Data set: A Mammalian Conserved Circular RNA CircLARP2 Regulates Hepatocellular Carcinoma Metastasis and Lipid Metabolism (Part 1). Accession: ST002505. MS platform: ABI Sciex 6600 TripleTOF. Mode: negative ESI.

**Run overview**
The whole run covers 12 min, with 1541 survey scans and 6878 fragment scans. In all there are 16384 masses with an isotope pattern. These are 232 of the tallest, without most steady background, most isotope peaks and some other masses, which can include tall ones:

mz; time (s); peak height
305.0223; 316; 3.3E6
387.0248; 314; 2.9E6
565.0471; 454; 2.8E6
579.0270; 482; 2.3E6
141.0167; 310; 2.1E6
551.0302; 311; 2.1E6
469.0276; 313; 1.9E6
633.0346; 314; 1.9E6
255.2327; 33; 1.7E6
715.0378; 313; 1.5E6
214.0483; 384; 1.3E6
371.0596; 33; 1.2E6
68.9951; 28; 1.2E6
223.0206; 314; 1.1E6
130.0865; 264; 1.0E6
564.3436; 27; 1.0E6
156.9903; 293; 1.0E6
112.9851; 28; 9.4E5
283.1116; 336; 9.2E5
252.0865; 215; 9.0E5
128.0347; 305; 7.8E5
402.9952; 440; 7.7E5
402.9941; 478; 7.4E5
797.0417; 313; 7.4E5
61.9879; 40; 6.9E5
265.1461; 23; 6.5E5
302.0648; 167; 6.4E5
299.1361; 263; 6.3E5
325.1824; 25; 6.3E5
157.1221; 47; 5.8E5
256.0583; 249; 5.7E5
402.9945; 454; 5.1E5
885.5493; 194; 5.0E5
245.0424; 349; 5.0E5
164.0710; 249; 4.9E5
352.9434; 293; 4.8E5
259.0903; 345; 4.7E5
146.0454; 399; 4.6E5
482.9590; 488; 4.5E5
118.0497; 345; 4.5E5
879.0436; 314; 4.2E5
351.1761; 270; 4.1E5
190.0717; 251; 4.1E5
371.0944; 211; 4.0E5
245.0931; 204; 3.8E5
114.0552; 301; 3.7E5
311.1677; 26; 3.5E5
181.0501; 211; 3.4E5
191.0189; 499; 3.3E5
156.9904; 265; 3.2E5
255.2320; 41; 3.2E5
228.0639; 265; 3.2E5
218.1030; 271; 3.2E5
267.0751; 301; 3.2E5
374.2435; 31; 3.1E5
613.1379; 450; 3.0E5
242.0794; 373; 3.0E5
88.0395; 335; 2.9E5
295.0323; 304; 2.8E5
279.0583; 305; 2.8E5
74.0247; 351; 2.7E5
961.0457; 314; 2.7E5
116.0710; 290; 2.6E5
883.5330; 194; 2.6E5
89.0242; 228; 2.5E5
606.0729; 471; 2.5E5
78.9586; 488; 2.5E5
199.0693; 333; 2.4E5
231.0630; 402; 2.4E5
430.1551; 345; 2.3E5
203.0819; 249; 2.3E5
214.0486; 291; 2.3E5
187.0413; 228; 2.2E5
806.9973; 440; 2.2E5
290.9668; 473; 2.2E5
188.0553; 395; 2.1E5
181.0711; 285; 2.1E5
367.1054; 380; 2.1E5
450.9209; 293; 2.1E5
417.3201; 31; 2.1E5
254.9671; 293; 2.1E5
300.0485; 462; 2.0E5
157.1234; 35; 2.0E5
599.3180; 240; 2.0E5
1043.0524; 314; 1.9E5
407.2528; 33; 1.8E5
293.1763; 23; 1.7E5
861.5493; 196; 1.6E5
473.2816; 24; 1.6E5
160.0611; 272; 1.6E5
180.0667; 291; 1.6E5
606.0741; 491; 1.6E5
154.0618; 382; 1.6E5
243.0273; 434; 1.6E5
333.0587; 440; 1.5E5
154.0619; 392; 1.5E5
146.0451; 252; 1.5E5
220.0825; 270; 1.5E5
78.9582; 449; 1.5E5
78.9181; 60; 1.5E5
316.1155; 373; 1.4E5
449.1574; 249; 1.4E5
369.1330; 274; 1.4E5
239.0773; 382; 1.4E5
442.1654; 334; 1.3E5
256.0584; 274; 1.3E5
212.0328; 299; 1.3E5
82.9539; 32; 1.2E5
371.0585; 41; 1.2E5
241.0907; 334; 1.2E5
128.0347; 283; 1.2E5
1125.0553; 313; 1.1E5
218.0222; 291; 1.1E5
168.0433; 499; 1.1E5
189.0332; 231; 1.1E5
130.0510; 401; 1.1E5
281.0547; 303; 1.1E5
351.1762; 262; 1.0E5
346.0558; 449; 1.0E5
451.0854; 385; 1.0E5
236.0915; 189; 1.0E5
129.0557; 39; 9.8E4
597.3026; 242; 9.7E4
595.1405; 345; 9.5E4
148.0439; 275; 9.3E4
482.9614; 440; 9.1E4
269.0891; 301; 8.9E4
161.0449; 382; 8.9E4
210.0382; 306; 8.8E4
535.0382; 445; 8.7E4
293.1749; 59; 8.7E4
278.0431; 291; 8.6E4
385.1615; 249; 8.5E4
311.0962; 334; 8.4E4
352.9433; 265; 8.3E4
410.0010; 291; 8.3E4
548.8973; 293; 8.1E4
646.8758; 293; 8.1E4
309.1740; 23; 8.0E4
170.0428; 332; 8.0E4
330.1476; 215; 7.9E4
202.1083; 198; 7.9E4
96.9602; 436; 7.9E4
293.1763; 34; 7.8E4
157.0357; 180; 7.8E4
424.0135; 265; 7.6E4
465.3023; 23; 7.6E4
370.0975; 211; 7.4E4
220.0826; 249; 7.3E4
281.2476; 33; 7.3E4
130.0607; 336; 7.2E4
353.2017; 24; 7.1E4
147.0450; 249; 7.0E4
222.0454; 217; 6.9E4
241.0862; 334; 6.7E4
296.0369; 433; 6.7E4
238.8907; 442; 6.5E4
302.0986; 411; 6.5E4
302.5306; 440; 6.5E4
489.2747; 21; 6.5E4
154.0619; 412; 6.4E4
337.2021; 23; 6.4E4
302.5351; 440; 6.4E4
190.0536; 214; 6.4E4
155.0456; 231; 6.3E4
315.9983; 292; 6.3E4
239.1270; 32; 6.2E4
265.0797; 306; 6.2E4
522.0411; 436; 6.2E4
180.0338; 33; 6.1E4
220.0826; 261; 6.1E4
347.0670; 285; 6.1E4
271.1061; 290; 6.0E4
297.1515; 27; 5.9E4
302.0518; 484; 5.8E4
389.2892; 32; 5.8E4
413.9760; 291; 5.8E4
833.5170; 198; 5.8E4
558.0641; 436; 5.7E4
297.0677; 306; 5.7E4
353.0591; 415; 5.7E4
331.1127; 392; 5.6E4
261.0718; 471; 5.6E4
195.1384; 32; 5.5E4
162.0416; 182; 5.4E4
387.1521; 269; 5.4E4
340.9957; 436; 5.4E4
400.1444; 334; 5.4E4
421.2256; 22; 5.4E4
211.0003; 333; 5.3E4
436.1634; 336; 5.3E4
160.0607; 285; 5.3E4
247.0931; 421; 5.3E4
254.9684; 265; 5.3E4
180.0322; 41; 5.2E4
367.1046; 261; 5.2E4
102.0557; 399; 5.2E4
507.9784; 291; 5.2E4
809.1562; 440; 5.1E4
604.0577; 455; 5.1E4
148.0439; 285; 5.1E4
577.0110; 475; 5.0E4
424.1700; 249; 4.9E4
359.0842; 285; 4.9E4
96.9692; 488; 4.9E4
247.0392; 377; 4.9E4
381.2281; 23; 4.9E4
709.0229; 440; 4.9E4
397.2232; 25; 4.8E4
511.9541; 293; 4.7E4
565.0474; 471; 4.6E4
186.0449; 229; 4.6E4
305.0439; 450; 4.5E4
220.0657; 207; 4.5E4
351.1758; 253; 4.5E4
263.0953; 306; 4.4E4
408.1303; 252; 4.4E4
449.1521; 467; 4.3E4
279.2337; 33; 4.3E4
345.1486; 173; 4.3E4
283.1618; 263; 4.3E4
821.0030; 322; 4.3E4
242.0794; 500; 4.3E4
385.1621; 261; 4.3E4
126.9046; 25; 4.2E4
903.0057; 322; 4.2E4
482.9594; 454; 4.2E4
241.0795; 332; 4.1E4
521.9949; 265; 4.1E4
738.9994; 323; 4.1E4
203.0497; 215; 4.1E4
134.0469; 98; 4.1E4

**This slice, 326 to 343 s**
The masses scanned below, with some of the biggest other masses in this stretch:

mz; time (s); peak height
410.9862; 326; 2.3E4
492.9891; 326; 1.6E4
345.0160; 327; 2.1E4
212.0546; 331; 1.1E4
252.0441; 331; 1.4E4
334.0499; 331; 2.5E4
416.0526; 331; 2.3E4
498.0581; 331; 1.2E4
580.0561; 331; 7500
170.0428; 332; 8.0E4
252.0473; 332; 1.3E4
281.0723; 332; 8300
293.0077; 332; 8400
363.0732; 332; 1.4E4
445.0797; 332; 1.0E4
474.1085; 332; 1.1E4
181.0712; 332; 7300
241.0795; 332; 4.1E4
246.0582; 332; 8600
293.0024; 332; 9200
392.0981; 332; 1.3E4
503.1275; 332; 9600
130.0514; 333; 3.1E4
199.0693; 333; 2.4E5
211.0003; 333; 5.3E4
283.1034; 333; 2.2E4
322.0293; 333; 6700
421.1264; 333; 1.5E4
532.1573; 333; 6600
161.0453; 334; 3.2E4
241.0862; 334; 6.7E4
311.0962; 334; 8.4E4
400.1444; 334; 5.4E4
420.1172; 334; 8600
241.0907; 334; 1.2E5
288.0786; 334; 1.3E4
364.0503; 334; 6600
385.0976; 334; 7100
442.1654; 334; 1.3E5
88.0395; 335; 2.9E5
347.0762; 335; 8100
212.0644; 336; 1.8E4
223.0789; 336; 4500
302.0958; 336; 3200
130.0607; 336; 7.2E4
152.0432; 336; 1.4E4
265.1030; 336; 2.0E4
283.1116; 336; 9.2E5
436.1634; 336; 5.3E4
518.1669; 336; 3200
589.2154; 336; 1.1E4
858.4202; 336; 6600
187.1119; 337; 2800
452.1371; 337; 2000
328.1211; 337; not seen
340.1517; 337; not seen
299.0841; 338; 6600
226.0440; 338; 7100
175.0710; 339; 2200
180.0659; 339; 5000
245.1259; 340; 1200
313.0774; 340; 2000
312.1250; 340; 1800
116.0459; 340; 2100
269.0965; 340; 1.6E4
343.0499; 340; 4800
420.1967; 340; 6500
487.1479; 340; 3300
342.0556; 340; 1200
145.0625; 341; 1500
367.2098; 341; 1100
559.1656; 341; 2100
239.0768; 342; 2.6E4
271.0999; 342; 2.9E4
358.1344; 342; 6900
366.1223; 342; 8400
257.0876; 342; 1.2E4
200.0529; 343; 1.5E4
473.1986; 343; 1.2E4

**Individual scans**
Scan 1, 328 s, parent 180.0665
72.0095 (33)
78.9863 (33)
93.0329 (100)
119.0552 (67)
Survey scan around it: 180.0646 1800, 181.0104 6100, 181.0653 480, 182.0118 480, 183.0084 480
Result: The ion is C9H10NO3-. Some main peaks are unassigned, so the spectrum may be mixed.

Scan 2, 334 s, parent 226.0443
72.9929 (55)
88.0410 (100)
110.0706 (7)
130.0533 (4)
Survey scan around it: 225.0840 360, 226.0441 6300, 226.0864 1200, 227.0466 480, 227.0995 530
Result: Ion formula probably C6H7F3N3O3-. Another ion of the same compound would help confirm this. (p = 0.57).
Peak assignments:
- 88.0410: C3H6NO2-
- 72.9929: C2HO3-

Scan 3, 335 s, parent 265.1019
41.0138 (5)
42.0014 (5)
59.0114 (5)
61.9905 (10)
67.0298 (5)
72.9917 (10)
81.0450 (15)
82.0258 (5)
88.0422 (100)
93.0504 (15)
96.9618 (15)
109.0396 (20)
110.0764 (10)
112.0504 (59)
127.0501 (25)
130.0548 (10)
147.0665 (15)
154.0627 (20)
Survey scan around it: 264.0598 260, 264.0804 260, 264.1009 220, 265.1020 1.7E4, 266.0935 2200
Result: Small ions: 112.0504 C4H6N3O-, 72.9917 C2HO3-.

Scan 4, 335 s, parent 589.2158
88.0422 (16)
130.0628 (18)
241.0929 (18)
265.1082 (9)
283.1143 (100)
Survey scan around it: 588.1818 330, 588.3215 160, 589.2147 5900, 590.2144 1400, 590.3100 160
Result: Tentative formulas, best first: C27H33N4O11-, score 0.09.

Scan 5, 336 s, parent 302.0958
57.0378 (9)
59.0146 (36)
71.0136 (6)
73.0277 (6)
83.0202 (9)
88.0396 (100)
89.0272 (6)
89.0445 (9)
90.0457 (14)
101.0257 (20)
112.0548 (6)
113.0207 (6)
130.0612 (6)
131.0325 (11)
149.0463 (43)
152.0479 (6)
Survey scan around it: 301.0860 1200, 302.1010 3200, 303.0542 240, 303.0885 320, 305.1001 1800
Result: Small ions: 88.0396 C3H6NO2-, 71.0136 C3H3O2-, 59.0146 C2H3O2-.

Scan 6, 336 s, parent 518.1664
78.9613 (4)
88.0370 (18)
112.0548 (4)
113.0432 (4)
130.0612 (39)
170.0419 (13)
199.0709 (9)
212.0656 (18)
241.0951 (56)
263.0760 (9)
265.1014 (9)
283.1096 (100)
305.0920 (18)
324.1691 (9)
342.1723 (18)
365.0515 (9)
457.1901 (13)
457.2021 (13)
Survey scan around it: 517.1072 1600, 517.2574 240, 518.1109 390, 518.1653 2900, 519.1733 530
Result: Not annotated.

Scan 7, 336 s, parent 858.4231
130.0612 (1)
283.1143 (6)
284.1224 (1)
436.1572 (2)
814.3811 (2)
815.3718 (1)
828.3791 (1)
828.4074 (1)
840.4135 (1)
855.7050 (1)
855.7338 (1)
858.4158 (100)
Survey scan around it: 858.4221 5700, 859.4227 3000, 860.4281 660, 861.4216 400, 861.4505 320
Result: Precursor loses H2O to 840.4135, CH2O to 828.4074.

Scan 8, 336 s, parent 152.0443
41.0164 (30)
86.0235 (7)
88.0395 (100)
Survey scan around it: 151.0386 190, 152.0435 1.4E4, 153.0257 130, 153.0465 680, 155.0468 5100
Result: Small ions: 88.0395 C3H6NO2-, 86.0235 C3H4NO2-.

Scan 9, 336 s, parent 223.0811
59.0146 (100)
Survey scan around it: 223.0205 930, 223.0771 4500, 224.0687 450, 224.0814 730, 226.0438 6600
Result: The ion is C8H15O7-. (p = 1.00).
Peak assignments:
- 59.0146: C2H3O2-
Possible structures for C6H12O5 [M+CH3COO]- (probability):
- Rhamnose, CC1OC(O)C(O)C(O)C1O, p=0.48
- 1,5-anhydro-glucitol, OCC1OCC(O)C(O)C1O, p=0.08
- other, p=0.44

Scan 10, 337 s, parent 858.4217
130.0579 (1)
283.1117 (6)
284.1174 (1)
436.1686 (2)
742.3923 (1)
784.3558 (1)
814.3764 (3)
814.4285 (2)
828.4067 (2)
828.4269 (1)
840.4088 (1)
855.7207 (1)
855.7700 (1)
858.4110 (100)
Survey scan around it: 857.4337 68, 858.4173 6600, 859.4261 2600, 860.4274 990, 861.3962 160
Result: Precursor loses H2O to 840.4088, CH2O to 828.4067, CO2 to 814.4285.

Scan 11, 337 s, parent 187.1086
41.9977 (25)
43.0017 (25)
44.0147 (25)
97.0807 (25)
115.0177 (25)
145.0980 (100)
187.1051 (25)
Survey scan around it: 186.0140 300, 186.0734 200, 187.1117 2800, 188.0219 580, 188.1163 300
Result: Tentatively N-alpha-acetyllysine, CC(=O)NC(CCCCN)C(=O)O (C8H16N2O3, [M-H]-). (p = 0.66).
Peak assignments:
- 145.0980: C6H13N2O2- loss of C2H2O
- 44.0147: CH2NO-
- 41.9977: CNO-
Possible structures for C8H16N2O3 [M-H]- (probability):
- N-alpha-acetyllysine, CC(=O)NC(CCCCN)C(=O)O, p=0.66
- other, p=0.34

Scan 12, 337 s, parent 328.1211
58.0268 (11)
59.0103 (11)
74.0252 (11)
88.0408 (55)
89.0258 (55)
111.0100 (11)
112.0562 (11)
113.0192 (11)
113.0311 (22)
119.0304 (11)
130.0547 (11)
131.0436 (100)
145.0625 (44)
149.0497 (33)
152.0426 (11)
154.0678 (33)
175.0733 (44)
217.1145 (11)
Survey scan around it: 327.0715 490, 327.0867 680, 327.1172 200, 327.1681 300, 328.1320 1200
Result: Small ions: 88.0408 C3H6NO2-, 74.0252 C2H4NO2-.

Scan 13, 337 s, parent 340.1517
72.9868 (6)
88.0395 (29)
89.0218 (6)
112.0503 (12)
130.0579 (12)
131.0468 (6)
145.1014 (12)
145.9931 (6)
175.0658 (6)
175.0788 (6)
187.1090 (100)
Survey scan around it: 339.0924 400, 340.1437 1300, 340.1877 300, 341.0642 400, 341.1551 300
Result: Small ions: 112.0503 C4H6N3O-, 88.0395 C3H6NO2-.

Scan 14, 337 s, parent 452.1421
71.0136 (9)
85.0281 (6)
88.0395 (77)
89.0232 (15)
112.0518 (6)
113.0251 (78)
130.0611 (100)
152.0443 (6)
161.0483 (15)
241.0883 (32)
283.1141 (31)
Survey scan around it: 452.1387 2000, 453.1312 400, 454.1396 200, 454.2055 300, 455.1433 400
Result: Small ions: 113.0251 C5H5O3-, 89.0232 C3H5O3-, 88.0395 C3H6NO2-, 71.0136 C3H3O2-. Commonly read as 113.0251 (hexuronic acid or hexose fragment), 89.0232 (lactate), though other structures fit.

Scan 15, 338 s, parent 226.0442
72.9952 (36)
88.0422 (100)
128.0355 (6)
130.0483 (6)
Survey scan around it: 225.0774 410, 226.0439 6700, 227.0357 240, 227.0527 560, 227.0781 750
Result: Ion formula probably C6H7F3N3O3-. Another ion of the same compound would help confirm this.

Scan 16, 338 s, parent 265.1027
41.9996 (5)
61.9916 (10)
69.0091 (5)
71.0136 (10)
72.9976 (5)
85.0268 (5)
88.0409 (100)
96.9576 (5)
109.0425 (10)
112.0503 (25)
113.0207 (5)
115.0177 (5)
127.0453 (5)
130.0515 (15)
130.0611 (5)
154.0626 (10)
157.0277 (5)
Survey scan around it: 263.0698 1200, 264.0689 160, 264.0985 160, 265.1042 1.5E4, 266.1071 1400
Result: Small ions: 112.0503 C4H6N3O-, 88.0409 C3H6NO2-, 71.0136 C3H3O2-, 69.0091 C2HN2O-.

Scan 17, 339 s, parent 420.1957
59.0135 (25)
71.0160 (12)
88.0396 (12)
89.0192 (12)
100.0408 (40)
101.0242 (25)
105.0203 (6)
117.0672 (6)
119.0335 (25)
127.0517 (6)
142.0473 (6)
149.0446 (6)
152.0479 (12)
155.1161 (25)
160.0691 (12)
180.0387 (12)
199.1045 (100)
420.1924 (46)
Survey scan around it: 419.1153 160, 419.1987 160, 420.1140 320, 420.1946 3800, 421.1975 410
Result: Ion formula probably C17H30N3O9-.

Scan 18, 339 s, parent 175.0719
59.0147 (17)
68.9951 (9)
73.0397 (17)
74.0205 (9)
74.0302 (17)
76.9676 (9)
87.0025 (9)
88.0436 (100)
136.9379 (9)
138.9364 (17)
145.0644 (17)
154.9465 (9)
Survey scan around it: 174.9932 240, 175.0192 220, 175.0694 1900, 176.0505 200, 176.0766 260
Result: Small ions: 73.0397 C2H5N2O-, 59.0147 C2H3O2-.

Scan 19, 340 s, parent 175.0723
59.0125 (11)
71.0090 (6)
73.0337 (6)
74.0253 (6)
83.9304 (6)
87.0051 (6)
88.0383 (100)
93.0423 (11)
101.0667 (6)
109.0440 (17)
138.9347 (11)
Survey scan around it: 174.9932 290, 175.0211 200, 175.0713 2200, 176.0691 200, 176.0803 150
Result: Small ions: 74.0253 C2H4NO2-, 59.0125 C2H3O2-.

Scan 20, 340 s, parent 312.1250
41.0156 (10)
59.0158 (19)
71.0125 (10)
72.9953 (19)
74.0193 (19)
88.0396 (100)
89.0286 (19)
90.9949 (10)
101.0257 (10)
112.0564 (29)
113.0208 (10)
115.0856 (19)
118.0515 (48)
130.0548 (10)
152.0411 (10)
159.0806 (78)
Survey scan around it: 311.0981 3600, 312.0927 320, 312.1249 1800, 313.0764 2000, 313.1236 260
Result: Small ions: 88.0396 C3H6NO2-, 71.0125 C3H3O2-.

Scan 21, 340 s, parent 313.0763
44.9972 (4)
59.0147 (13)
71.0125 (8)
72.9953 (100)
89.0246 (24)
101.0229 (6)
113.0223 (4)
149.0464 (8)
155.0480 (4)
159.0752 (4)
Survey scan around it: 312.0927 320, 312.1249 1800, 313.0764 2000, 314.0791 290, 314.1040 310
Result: Small ions: 71.0125 C3H3O2-, 59.0147 C2H3O2-.

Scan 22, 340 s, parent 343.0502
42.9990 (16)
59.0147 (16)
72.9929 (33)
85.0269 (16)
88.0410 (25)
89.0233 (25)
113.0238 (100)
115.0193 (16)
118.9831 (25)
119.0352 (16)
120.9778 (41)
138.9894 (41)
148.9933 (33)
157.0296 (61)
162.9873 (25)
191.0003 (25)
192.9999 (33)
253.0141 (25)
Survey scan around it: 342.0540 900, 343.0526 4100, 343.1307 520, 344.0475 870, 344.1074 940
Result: Precursor loses C6H12O6 to 162.9873. Small ions: 89.0233 C3H5O3-, 88.0410 C3H6NO2-, 72.9929 C2HO3-, 59.0147 C2H3O2-. Commonly read as 89.0233 (lactate), though other structures fit.

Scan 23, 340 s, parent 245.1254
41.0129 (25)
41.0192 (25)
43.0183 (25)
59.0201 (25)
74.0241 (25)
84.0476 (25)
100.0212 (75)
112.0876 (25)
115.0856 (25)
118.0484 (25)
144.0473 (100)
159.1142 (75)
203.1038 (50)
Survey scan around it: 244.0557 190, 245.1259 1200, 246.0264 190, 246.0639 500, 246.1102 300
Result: Ion formula probably C9H17N4O4-. This scan alone may not settle the call.

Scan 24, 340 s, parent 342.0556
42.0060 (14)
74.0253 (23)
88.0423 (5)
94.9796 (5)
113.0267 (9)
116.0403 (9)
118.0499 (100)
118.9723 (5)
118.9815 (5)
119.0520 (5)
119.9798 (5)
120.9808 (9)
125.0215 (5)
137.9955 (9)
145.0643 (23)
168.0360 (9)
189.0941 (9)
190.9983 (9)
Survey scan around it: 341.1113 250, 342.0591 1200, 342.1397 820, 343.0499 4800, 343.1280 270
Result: Small ions: 118.0499 C4H8NO3-, 74.0253 C2H4NO2-. Commonly read as 74.0253 (glycinate), though other structures fit.

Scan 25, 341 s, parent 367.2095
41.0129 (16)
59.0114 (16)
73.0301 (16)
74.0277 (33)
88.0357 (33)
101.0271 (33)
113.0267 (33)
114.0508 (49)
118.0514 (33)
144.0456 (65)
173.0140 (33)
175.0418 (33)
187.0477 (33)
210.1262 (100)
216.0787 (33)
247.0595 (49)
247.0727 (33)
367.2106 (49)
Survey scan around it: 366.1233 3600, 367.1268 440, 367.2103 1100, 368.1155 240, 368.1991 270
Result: C16H27N6O4-; most likely C16H28N6O4 as [M-H]-. No structure assigned. This scan alone may not settle the call. (p = 0.71).
Peak assignments:
- 367.2106: C16H27N6O4- (precursor)
- 187.0477: C5H7N4O4-
- 144.0456: C9H6NO-
- 118.0514: C4H8NO3-
- 73.0301: C3H5O2-
Possible structures for C16H28N6O4 [M-H]- (probability):
- H-arg-pro-pro-oh sulfate salt, NC(N)=NCCCC(N)C(=O)N1CCCC1C(=O)N1CCCC1C(=O)O, p=0.36
- Pro-Arg-Pro, N=C(N)NCCCC(NC(=O)C1CCCN1)C(=O)N1CCCC1C(=O)O, p=0.07
- other, p=0.57

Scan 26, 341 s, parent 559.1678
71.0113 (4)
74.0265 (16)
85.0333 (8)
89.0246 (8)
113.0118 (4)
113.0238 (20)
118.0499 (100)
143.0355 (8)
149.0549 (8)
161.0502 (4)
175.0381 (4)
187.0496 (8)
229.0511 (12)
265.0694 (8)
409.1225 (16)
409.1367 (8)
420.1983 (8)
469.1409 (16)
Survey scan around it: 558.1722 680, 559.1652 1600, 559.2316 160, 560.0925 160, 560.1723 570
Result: Small ions: 118.0499 C4H8NO3-, 89.0246 C3H5O3-.

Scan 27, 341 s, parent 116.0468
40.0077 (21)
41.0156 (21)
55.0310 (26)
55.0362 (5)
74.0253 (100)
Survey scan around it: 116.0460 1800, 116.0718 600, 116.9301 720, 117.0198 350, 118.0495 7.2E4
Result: The ion is C3H6N3O2-. (p = 1.00). Class: Carboxylic acids and derivatives.
Peak assignments:
- 74.0253: C2H4NO2- loss of CH2N2
- 55.0310: C2H3N2- loss of CH3NO2

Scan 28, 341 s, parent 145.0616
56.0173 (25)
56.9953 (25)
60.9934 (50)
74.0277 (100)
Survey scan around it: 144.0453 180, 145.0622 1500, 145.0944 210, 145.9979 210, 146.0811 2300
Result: C5H9N2O3-; most likely C5H10N2O3 as [M-H]-. No structure assigned. Some main peaks are unassigned, so the spectrum may be mixed.

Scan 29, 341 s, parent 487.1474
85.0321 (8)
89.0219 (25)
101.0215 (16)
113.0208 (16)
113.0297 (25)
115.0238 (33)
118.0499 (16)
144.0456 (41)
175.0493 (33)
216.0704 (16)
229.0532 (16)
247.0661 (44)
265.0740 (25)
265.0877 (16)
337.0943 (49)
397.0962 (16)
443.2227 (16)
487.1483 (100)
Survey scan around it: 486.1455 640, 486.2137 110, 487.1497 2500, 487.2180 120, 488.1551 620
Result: Ion formula probably C21H27O13-. This scan alone may not settle the call.

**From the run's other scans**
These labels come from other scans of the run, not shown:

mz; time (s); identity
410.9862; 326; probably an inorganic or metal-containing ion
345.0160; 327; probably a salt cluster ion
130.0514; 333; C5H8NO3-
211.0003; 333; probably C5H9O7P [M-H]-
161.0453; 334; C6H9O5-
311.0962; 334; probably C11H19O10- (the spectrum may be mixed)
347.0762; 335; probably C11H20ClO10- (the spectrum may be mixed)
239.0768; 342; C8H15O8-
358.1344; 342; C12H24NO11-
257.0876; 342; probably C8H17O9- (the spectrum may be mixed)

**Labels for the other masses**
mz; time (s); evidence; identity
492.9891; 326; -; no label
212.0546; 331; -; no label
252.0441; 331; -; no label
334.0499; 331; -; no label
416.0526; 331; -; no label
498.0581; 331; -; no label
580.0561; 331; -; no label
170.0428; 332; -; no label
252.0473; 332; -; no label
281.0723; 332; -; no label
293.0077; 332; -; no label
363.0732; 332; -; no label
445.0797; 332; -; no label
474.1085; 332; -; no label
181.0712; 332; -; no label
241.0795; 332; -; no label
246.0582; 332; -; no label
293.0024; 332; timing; probably [M-H+CH3COONa]- of the molecule that gives 211.0003 (C5H9O7P)
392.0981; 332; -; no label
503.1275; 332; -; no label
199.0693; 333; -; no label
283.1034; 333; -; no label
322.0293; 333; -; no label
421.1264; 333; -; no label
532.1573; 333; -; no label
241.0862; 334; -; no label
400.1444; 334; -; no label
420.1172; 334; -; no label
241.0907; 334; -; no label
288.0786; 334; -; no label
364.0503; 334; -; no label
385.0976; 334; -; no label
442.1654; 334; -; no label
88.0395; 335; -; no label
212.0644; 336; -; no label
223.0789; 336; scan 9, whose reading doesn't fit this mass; no label
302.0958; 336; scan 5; no label
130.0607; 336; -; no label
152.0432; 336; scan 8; no label
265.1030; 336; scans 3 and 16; no label
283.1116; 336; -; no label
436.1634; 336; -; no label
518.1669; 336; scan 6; no label
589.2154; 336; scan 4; no label
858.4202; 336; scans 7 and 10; no label
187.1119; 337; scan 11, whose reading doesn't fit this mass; no label
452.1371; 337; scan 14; no label
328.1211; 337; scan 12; no label
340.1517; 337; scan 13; no label
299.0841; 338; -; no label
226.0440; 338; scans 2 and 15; tentatively C6H7F3N3O3-
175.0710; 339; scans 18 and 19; no label
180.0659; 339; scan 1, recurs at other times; probably C9H10NO3- (the spectrum may be mixed) (perhaps background, or a peak's tail)
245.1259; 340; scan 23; tentatively C9H17N4O4-
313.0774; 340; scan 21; no label
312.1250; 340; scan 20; no label
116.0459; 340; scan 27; C3H6N3O2-
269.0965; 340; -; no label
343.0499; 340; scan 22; no label
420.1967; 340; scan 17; tentatively C17H30N3O9-
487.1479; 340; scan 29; tentatively C21H27O13-
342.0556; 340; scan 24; no label
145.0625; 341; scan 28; probably C5H10N2O3 [M-H]- (the spectrum may be mixed)
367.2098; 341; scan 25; probably C16H28N6O4 [M-H]-
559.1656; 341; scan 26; no label
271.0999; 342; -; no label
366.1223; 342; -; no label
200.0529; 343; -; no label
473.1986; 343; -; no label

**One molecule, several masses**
- At 333 s, 2 masses probably come from one molecule, C5H9O7P: 211.0003 [M-H]- and 293.0024 [M-H+CH3COONa]-.